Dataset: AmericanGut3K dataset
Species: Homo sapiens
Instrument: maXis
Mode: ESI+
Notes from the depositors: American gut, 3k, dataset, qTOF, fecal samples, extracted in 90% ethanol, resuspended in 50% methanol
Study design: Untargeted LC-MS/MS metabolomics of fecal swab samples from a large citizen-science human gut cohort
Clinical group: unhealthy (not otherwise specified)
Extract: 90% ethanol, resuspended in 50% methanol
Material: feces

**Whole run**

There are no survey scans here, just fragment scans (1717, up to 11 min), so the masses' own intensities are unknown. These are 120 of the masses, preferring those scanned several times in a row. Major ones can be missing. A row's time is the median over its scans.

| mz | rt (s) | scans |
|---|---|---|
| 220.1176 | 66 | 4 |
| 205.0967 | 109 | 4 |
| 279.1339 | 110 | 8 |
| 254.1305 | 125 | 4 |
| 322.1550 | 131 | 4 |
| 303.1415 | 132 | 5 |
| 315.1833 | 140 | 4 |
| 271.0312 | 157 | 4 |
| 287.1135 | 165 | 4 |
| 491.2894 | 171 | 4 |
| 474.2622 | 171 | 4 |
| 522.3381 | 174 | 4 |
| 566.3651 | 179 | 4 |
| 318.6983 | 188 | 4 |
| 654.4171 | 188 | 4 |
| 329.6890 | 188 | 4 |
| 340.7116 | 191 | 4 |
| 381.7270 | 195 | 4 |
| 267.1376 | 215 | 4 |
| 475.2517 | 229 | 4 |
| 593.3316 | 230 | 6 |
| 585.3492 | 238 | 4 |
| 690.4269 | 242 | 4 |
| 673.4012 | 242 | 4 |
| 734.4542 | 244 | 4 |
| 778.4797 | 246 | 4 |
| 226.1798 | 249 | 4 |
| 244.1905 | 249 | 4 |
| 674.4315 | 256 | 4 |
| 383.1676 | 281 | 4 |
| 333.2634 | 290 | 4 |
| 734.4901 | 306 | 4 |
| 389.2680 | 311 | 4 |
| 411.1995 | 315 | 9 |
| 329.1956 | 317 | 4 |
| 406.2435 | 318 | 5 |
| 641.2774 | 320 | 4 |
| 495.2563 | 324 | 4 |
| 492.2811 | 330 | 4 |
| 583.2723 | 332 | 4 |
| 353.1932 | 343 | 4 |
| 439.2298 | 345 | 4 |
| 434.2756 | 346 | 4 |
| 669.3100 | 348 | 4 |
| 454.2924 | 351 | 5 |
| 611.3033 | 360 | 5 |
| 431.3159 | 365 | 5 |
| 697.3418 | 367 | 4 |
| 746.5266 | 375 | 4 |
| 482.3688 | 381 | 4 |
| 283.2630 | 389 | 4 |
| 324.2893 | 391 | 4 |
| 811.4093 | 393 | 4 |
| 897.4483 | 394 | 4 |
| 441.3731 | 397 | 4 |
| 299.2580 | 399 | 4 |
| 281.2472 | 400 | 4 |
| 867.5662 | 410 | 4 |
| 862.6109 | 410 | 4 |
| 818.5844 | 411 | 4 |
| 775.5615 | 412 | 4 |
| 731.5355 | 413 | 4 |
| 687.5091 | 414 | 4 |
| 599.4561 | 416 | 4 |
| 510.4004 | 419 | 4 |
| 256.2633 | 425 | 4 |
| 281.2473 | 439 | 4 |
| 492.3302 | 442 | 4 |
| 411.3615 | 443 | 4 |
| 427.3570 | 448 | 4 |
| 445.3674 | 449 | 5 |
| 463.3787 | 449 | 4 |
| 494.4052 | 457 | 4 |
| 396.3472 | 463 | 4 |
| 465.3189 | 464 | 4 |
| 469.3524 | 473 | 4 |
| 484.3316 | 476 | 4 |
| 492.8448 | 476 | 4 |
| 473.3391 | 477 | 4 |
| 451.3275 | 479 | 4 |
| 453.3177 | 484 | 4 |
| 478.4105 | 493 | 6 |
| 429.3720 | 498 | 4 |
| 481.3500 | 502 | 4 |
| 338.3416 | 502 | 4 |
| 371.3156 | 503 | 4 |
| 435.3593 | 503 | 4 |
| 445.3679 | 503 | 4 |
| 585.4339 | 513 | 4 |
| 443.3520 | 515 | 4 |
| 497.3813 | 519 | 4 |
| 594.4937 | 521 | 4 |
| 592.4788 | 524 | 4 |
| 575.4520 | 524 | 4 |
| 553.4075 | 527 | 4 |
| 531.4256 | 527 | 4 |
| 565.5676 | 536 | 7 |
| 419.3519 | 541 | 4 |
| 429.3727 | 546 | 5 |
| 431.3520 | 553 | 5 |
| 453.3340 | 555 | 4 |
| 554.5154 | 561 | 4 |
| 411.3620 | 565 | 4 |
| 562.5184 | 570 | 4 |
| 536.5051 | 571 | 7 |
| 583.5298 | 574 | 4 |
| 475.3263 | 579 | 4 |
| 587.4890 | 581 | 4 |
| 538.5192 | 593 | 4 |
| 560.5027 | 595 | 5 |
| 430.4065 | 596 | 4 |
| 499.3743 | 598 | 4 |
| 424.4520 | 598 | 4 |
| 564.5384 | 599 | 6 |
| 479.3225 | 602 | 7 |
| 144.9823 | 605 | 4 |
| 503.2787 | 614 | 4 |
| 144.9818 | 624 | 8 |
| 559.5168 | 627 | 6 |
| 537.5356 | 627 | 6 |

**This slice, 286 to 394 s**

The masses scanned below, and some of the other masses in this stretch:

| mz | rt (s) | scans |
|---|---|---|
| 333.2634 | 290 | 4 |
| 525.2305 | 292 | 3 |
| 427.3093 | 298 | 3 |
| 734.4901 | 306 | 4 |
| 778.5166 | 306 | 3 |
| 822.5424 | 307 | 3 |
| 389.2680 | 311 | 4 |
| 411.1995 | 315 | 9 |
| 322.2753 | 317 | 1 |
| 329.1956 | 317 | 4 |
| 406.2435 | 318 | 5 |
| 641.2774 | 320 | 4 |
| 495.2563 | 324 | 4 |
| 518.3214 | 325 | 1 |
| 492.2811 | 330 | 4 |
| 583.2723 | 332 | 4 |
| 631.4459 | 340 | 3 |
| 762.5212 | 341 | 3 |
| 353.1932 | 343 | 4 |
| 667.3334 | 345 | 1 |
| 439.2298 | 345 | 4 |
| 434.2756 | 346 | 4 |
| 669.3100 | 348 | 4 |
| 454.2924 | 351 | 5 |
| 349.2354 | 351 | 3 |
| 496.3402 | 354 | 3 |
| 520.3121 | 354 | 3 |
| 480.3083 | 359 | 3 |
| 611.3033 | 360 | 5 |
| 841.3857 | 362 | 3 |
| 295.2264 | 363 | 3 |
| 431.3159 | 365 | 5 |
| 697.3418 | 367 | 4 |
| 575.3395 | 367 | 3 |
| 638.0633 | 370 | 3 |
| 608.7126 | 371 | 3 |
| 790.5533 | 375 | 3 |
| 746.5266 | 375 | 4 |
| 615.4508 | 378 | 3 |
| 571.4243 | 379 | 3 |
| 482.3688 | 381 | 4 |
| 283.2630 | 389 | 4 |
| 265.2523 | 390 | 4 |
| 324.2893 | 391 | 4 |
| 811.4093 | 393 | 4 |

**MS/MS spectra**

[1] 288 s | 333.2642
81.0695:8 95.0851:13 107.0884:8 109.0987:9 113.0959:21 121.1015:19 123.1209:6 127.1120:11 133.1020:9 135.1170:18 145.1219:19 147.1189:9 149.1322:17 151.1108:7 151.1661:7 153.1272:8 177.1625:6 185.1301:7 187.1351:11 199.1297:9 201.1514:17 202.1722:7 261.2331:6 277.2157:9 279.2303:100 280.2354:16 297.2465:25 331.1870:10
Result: Ion C18H37O5+, likely [M+H]+ of C18H36O5; structure open. Confidence 0.93. Likely class: Fatty Acyls.
Peak assignments:
- m/z 81.0695 C6H9+
- m/z 95.0851 C7H11+
- m/z 113.0959 C7H13O+
- m/z 121.1015 C9H13+
- m/z 127.1120 C8H15O+
- m/z 135.1170 C10H15+
- m/z 145.1219 C8H17O2+
- m/z 149.1322 C11H17+
- m/z 151.1108 C10H15O+
- m/z 153.1272 C10H17O+
- m/z 177.1625 C13H21+
- m/z 279.2303 C18H31O2+ (3 H2O lost)
Ranked candidates for C18H36O5 [M+H]+:
- 10,11,12-trihydroxyoctadecanoic acid, CCCCCCC(O)C(O)C(O)CCCCCCCCC(=O)O 0.09
- 9,11,12-trihydroxyoctadecanoic acid, CCCCCCC(O)C(O)CC(O)CCCCCCCC(=O)O 0.04
- 9,10,12-trihydroxyoctadecanoic acid, CCCCCCC(O)CC(O)C(O)CCCCCCCC(=O)O 0.04
- Isophloionolic acid, O=C(O)CCCCCCCC(O)C(O)CCCCCCCCO 0.03
- not listed 0.80

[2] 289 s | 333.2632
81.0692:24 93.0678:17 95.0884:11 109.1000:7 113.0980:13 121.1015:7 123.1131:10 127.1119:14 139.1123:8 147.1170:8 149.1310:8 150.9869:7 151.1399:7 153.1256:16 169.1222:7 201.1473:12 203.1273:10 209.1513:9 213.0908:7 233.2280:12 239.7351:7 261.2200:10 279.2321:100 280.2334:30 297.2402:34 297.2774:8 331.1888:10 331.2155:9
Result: Ion C18H37O5+, likely [M+H]+ of C18H36O5; structure open. Confidence 0.94. Likely class: Fatty Acyls.
Peak assignments:
- m/z 81.0692 C6H9+
- m/z 109.1000 C8H13+
- m/z 121.1015 C9H13+
- m/z 127.1119 C8H15O+
- m/z 147.1170 C11H15+
- m/z 149.1310 C11H17+
- m/z 169.1222 C10H17O2+
- m/z 201.1473 C11H21O3+
- m/z 203.1273 C10H19O4+
- m/z 261.2200 C18H29O+
- m/z 279.2321 C18H31O2+ (3 H2O lost)
- m/z 297.2402 C18H33O3+ (2 H2O lost)
Ranked candidates for C18H36O5 [M+H]+:
- 10,11,12-trihydroxyoctadecanoic acid, CCCCCCC(O)C(O)C(O)CCCCCCCCC(=O)O 0.09
- 9,11,12-trihydroxyoctadecanoic acid, CCCCCCC(O)C(O)CC(O)CCCCCCCC(=O)O 0.04
- 9,10,12-trihydroxyoctadecanoic acid, CCCCCCC(O)CC(O)C(O)CCCCCCCC(=O)O 0.04
- Isophloionolic acid, O=C(O)CCCCCCCC(O)C(O)CCCCCCCCO 0.03
- not listed 0.80

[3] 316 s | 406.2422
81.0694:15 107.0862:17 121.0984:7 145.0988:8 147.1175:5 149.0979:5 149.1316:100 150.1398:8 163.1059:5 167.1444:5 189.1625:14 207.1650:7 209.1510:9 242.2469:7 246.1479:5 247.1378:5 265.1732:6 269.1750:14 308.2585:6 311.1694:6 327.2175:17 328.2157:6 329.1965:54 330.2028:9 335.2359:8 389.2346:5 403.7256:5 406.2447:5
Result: Ion C19H36NO8+, likely [M+NH4]+ of C19H32O8; structure open. Confidence 0.94. Likely class: Carboxylic acids and derivatives.
Peak assignments:
- m/z 81.0694 C6H9+
- m/z 149.1316 C11H17+
- m/z 189.1625 C14H21+
- m/z 242.2469 C15H32NO+
- m/z 269.1750 C15H25O4+
- m/z 311.1694 C13H27O8+ (C6H9N lost)
- m/z 329.1965 C17H29O6+ (C2H7NO2 lost)
- m/z 406.2447 precursor

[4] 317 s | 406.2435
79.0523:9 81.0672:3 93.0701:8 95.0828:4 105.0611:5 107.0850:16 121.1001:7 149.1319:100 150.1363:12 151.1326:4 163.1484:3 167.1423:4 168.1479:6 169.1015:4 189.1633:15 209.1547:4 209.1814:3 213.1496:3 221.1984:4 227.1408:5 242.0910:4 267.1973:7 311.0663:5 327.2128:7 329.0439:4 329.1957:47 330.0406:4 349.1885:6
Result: Ion C19H36NO8+, likely [M+NH4]+ of C19H32O8; structure open. Confidence 0.94. Likely class: Carboxylic acids and derivatives.
Peak assignments:
- m/z 93.0701 C7H9+
- m/z 107.0850 C8H11+
- m/z 121.1001 C9H13+
- m/z 149.1319 C11H17+
- m/z 167.1423 C11H19O+
- m/z 189.1633 C14H21+
- m/z 227.1408 C16H19O+
- m/z 329.1957 C17H29O6+ (C2H7NO2 lost)

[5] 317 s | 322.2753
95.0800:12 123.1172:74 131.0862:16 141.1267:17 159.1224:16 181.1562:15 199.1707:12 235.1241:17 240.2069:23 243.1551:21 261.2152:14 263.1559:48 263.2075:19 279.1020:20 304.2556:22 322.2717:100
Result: Tentative composition C20H36NO2+.

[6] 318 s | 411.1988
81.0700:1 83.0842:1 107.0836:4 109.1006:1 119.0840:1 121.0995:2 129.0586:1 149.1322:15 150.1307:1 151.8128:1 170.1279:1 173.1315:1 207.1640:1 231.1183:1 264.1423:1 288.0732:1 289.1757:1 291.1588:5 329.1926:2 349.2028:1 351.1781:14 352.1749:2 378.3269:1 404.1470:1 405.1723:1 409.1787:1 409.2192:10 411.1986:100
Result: Elutes with scan 3, and the two masses fit one molecule, C19H32O8, as [M+NH4]+ there and [M+Na]+ here. The ion is then C19H32NaO8+.
Peak assignments:
- m/z 81.0700 C6H9+
- m/z 83.0842 C6H11+
- m/z 109.1006 C8H13+
- m/z 119.0840 C9H11+
- m/z 149.1322 C11H17+
- m/z 173.1315 C13H17+
- m/z 231.1183 C9H20NaO5+
- m/z 289.1757 C16H26NaO3+
- m/z 291.1588 C17H23O4+
- m/z 411.1986 precursor

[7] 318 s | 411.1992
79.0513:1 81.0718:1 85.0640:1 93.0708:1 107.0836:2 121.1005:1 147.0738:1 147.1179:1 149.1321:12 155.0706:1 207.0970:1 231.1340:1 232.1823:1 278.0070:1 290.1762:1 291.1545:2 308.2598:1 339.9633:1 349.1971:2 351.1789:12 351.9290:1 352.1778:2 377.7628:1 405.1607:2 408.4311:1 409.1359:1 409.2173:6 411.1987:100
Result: Appears at about the same time as scan 3, and the two masses fit one molecule, C19H32O8, as [M+NH4]+ there and [M+Na]+ here. That would make the ion C19H32NaO8+.
Peak assignments:
- m/z 85.0640 C5H9O+
- m/z 121.1005 C9H13+
- m/z 149.1321 C11H17+
- m/z 155.0706 C8H11O3+
- m/z 207.0970 C10H16NaO3+
- m/z 231.1340 C13H20NaO2+
- m/z 291.1545 C15H24NaO4+
- m/z 349.1971 C18H30NaO5+ (CH2O3 lost)
- m/z 351.1789 C19H27O6+
- m/z 411.1987 precursor

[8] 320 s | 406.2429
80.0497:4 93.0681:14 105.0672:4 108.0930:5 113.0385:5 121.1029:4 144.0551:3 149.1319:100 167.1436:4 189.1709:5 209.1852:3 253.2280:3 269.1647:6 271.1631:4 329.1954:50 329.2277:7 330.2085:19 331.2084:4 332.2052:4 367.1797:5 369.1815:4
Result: Ion C19H36NO8+, likely [M+NH4]+ of C19H32O8; structure open. Confidence 0.90. Likely class: Carboxylic acids and derivatives.
Peak assignments:
- m/z 113.0385 C9H5+
- m/z 149.1319 C11H17+
- m/z 329.1954 C17H29O6+ (C2H7NO2 lost)
- m/z 332.2052 C16H30NO6+ (C3H6O2 lost)

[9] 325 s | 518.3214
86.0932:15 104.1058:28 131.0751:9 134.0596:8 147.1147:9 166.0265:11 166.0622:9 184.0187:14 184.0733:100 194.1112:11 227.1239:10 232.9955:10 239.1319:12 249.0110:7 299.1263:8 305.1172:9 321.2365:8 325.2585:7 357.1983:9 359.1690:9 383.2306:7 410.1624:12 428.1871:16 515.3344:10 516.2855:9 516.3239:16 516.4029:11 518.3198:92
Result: lysophosphatidylcholine; LPC 18:3; C26H48NO7P; [M+H]+.
Peak assignments:
- m/z 104.1058 C5H14NO+
- m/z 134.0596 C8H8NO+
- m/z 166.0265 C4H9NO4P+
- m/z 166.0622 C5H13NO3P+
- m/z 184.0733 C5H15NO4P+
- m/z 383.2306 C21H36O4P+
- m/z 518.3198 precursor

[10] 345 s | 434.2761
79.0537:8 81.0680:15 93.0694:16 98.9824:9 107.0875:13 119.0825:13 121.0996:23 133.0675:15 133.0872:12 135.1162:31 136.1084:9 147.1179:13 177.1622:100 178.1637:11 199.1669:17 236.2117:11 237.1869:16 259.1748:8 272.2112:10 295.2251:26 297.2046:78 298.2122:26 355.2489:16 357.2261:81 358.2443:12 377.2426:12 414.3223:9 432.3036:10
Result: Ion C21H40NO8+, likely [M+NH4]+ of C21H36O8; structure open. Confidence 0.93. Likely class: Carboxylic acids and derivatives.
Peak assignments:
- m/z 79.0537 C6H7+
- m/z 93.0694 C7H9+
- m/z 121.0996 C9H13+
- m/z 135.1162 C10H15+
- m/z 177.1622 C13H21+
- m/z 272.2112 C19H28O+•
- m/z 295.2251 C18H31O3+
- m/z 297.2046 C17H29O4+
- m/z 357.2261 C19H33O6+ (C2H7NO2 lost)
Ranked candidates for C21H36O8 [M+NH4]+:
- [7-acetyloxy-4,4-bis(3-acetyloxypropyl)heptyl] acetate, CC(=O)OCCCC(CCCOC(C)=O)(CCCOC(C)=O)CCCOC(C)=O 0.07
- [(2S,3S,4R)-2,3,4-triacetyloxytridecyl] acetate, CCCCCCCCCC(OC(C)=O)C(OC(C)=O)C(COC(C)=O)OC(C)=O 0.05
- not listed 0.88

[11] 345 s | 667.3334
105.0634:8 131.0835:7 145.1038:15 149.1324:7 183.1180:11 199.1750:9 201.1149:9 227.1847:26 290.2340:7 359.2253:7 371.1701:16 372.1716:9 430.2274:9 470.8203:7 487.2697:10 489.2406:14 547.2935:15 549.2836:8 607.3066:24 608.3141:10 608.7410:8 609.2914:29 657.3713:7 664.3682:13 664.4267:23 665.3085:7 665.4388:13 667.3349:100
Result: Ion C37H44FN8OS+; neutral C37H43FN8OS, RDBE 20; structure open.
Peak assignments:
- m/z 145.1038 C8H17S+
- m/z 183.1180 C11H16FO+
- m/z 227.1847 C11H23N4O+
- m/z 372.1716 C28H22N+
- m/z 549.2836 C32H34FN8+
- m/z 607.3066 C35H41N7OS+•
- m/z 608.3141 C35H42N7OS+ (C2H2FN lost)
- m/z 609.2914 C34H38FN8S+ (C3H6O lost)
- m/z 667.3349 precursor

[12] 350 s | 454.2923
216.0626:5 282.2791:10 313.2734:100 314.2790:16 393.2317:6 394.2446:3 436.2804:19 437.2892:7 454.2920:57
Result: Lipid: LPE 16:0 (C21H44NO7P, [M+H]+).
Peak assignments:
- m/z 216.0626 C5H15NO6P+
- m/z 282.2791 C18H36NO+
- m/z 313.2734 C19H37O3+
- m/z 436.2804 C21H43NO6P+ (H2O lost)
- m/z 454.2920 precursor

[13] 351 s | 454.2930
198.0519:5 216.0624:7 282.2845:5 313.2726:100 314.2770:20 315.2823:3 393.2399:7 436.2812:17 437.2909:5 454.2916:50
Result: Fragments are those of a lysophosphatidylethanolamine. Mass fits LPE 16:0, C21H44NO7P, as [M+H]+. The spectrum gives chain length, not branching or attachment site.
Peak assignments:
- m/z 198.0519 C5H13NO5P+
- m/z 216.0624 C5H15NO6P+
- m/z 313.2726 C19H37O3+
- m/z 393.2399 C19H38O6P+ (C2H7NO lost)
- m/z 436.2812 C21H43NO6P+ (H2O lost)
- m/z 454.2916 precursor

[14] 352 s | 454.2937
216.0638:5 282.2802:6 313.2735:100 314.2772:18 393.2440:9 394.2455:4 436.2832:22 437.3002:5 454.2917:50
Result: LPE 16:0, C21H44NO7P, [M+H]+; lysophosphatidylethanolamine by its class-specific fragments. The spectrum gives chain length, not branching or attachment site.
Peak assignments:
- m/z 313.2735 C19H37O3+
- m/z 436.2832 C21H43NO6P+ (H2O lost)
- m/z 454.2917 precursor

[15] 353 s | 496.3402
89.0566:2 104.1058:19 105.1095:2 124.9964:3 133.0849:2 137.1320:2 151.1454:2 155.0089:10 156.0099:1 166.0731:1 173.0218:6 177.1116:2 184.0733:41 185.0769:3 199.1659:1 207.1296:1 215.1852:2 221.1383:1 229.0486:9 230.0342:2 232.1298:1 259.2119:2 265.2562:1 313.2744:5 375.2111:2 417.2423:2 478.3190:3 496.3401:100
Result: lysophosphatidylcholine; LPC 16:0; C24H50NO7P; [M+H]+.
Peak assignments:
- m/z 104.1058 C5H14NO+
- m/z 137.1320 C10H17+
- m/z 155.0089 C3H8O5P+
- m/z 184.0733 C5H15NO4P+
- m/z 496.3401 precursor

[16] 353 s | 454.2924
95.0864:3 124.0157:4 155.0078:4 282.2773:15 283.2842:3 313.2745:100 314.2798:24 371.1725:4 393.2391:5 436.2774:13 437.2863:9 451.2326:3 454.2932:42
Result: Fragments are those of a lysophosphatidylethanolamine. Mass fits LPE 16:0, C21H44NO7P, as [M+H]+.
Peak assignments:
- m/z 124.0157 C2H7NO3P+
- m/z 282.2773 C18H36NO+
- m/z 393.2391 C19H38O6P+ (C2H7NO lost)
- m/z 454.2932 precursor

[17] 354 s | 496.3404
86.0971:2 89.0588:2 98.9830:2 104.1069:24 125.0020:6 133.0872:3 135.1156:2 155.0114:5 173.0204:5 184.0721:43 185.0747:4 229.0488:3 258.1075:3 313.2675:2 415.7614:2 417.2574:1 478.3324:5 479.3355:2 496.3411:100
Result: Level 3: LPC 16:0 | C24H50NO7P | [M+H]+. The spectrum gives chain length, not branching or attachment site.
Peak assignments:
- m/z 86.0971 C5H12N+
- m/z 98.9830 H4O4P+
- m/z 104.1069 C5H14NO+
- m/z 135.1156 C10H15+
- m/z 173.0204 C3H10O6P+
- m/z 184.0721 C5H15NO4P+
- m/z 258.1075 C8H21NO6P+
- m/z 496.3411 precursor

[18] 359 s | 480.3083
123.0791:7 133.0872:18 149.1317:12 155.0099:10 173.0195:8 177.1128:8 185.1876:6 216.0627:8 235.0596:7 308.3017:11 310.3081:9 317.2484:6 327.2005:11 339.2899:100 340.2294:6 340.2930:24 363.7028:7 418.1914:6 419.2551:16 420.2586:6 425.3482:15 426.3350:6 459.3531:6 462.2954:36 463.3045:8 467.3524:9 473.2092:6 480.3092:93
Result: Fragments are those of a lysophosphatidylethanolamine. Mass fits LPE 18:1, C23H46NO7P, as [M+H]+. Double-bond position and branching are not determined.
Peak assignments:
- m/z 123.0791 C8H11O+
- m/z 133.0872 C9H11N+•
- m/z 149.1317 C11H17+
- m/z 155.0099 C3H8O5P+
- m/z 173.0195 C3H10O6P+
- m/z 216.0627 C5H15NO6P+
- m/z 310.3081 C20H40NO+
- m/z 339.2899 C21H39O3+
- m/z 419.2551 C21H40O6P+ (C2H7NO lost)
- m/z 462.2954 C23H45NO6P+ (H2O lost)
- m/z 480.3092 precursor

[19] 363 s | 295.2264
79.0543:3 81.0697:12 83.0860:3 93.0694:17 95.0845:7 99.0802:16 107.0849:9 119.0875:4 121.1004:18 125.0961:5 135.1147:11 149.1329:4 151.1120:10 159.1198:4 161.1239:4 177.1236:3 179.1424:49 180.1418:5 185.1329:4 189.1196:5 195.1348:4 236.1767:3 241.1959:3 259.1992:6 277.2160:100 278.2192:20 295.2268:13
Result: Lipid FA 18:3;O (C18H30O3, [M+H]+), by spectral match. (fatty acid).
Peak assignments:
- m/z 81.0697 C6H9+
- m/z 93.0694 C7H9+
- m/z 95.0845 C7H11+
- m/z 99.0802 C6H11O+
- m/z 107.0849 C8H11+
- m/z 121.1004 C9H13+
- m/z 151.1120 C10H15O+
- m/z 179.1424 C12H19O+
- m/z 277.2160 C18H29O2+ (H2O lost)
- m/z 295.2268 precursor

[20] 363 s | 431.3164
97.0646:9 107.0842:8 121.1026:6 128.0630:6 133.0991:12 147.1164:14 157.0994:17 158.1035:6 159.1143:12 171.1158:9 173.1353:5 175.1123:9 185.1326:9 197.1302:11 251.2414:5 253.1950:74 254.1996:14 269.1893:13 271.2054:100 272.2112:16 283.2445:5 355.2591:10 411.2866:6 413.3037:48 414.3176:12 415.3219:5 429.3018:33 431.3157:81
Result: Ion C27H43O4+, likely [M+H]+ of C27H42O4; structure open. Confidence 0.94. Likely class: Steroids and steroid derivatives.
Peak assignments:
- m/z 97.0646 C6H9O+
- m/z 107.0842 C8H11+
- m/z 147.1164 C11H15+
- m/z 171.1158 C13H15+
- m/z 185.1326 C14H17+
- m/z 253.1950 C19H25+
- m/z 269.1893 C19H25O+
- m/z 271.2054 C19H27O+
- m/z 413.3037 C27H41O3+ (H2O lost)
- m/z 431.3157 precursor

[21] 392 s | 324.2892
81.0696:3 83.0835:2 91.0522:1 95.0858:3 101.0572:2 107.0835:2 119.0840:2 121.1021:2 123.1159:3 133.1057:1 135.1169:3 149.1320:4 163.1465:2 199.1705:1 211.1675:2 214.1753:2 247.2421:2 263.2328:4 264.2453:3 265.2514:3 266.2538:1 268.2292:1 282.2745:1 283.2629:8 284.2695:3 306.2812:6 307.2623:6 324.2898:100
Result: The ion is C20H38NO2+. Confidence 1.00.
Peak assignments:
- m/z 81.0696 C6H9+
- m/z 95.0858 C7H11+
- m/z 123.1159 C9H15+
- m/z 135.1169 C10H15+
- m/z 149.1320 C11H17+
- m/z 163.1465 C12H19+
- m/z 211.1675 C13H23O2+
- m/z 247.2421 C18H31+ (C2H7NO2 lost)
- m/z 265.2514 C18H33O+ (C2H5NO lost)
- m/z 283.2629 C18H35O2+ (C2H3N lost)
- m/z 307.2623 C20H35O2+ (NH3 lost)
- m/z 324.2898 precursor

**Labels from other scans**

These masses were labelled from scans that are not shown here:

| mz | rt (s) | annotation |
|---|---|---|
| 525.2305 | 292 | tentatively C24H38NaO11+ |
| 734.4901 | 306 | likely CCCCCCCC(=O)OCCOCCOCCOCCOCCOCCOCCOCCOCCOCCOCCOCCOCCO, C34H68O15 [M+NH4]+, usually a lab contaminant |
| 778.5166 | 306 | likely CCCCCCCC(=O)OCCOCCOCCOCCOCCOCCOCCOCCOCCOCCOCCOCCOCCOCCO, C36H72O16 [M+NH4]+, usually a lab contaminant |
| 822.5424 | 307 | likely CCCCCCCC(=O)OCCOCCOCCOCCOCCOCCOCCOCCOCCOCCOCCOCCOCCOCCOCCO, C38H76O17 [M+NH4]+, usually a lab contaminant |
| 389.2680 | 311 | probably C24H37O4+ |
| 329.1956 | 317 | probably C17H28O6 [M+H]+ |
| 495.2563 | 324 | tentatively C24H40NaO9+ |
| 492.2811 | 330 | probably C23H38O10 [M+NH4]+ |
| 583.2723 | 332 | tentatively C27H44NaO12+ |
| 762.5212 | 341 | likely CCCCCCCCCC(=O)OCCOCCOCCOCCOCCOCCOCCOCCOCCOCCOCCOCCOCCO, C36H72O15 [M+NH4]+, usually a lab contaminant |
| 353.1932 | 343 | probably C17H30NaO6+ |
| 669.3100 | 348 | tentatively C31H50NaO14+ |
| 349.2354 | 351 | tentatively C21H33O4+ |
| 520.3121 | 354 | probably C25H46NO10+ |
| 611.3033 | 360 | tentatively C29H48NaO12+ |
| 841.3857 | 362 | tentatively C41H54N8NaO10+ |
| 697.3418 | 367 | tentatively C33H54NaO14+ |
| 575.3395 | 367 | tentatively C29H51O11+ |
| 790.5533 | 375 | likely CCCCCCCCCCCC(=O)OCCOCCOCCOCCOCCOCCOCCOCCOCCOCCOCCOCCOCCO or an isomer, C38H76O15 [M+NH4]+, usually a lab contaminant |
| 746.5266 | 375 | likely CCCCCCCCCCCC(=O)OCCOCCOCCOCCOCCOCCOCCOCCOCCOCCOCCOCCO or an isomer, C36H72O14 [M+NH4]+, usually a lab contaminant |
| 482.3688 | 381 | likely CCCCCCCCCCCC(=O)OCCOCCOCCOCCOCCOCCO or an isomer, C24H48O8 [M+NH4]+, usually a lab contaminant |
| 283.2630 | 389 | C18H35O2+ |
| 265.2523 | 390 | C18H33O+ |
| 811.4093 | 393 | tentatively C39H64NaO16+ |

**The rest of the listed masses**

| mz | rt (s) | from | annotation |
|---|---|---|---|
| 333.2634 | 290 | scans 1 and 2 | probably C18H36O5 [M+H]+ |
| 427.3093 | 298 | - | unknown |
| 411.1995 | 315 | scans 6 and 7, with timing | probably [M+Na]+ of the molecule that gives 406.2435 (C19H32O8) |
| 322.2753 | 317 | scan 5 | tentatively C20H36NO2+ |
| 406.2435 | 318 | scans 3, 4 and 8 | probably C19H32O8 [M+NH4]+ |
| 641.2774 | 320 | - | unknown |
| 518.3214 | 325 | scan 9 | LPC 18:3, C26H48NO7P [M+H]+ |
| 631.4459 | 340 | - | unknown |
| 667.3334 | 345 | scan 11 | C37H44FN8OS+ |
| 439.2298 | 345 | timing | probably [M+Na]+ of the molecule that gives 434.2756 (C21H36O8) |
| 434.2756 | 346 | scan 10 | probably C21H36O8 [M+NH4]+ |
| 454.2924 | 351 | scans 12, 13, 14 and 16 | LPE 16:0, C21H44NO7P [M+H]+ |
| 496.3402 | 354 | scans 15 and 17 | LPC 16:0, C24H50NO7P [M+H]+ |
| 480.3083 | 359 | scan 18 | LPE 18:1, C23H46NO7P [M+H]+ |
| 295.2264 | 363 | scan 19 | putatively FA 18:3;O, C18H30O3 [M+H]+ |
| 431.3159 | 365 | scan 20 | probably C27H42O4 [M+H]+ |
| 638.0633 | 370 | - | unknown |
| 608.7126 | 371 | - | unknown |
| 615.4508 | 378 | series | likely a PEG-type polymer or detergent, in a series 44.026 Da apart in neutral mass |
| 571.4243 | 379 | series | likely a PEG-type polymer or detergent, in a series 44.026 Da apart in neutral mass |
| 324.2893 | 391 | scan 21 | C20H38NO2+ |

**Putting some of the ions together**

- At 318 s, 2 masses probably come from one molecule, C19H32O8: 406.2435 [M+NH4]+ and 411.1995 [M+Na]+.
- At 346 s, 2 masses probably come from one molecule, C21H36O8: 434.2756 [M+NH4]+ and 439.2298 [M+Na]+.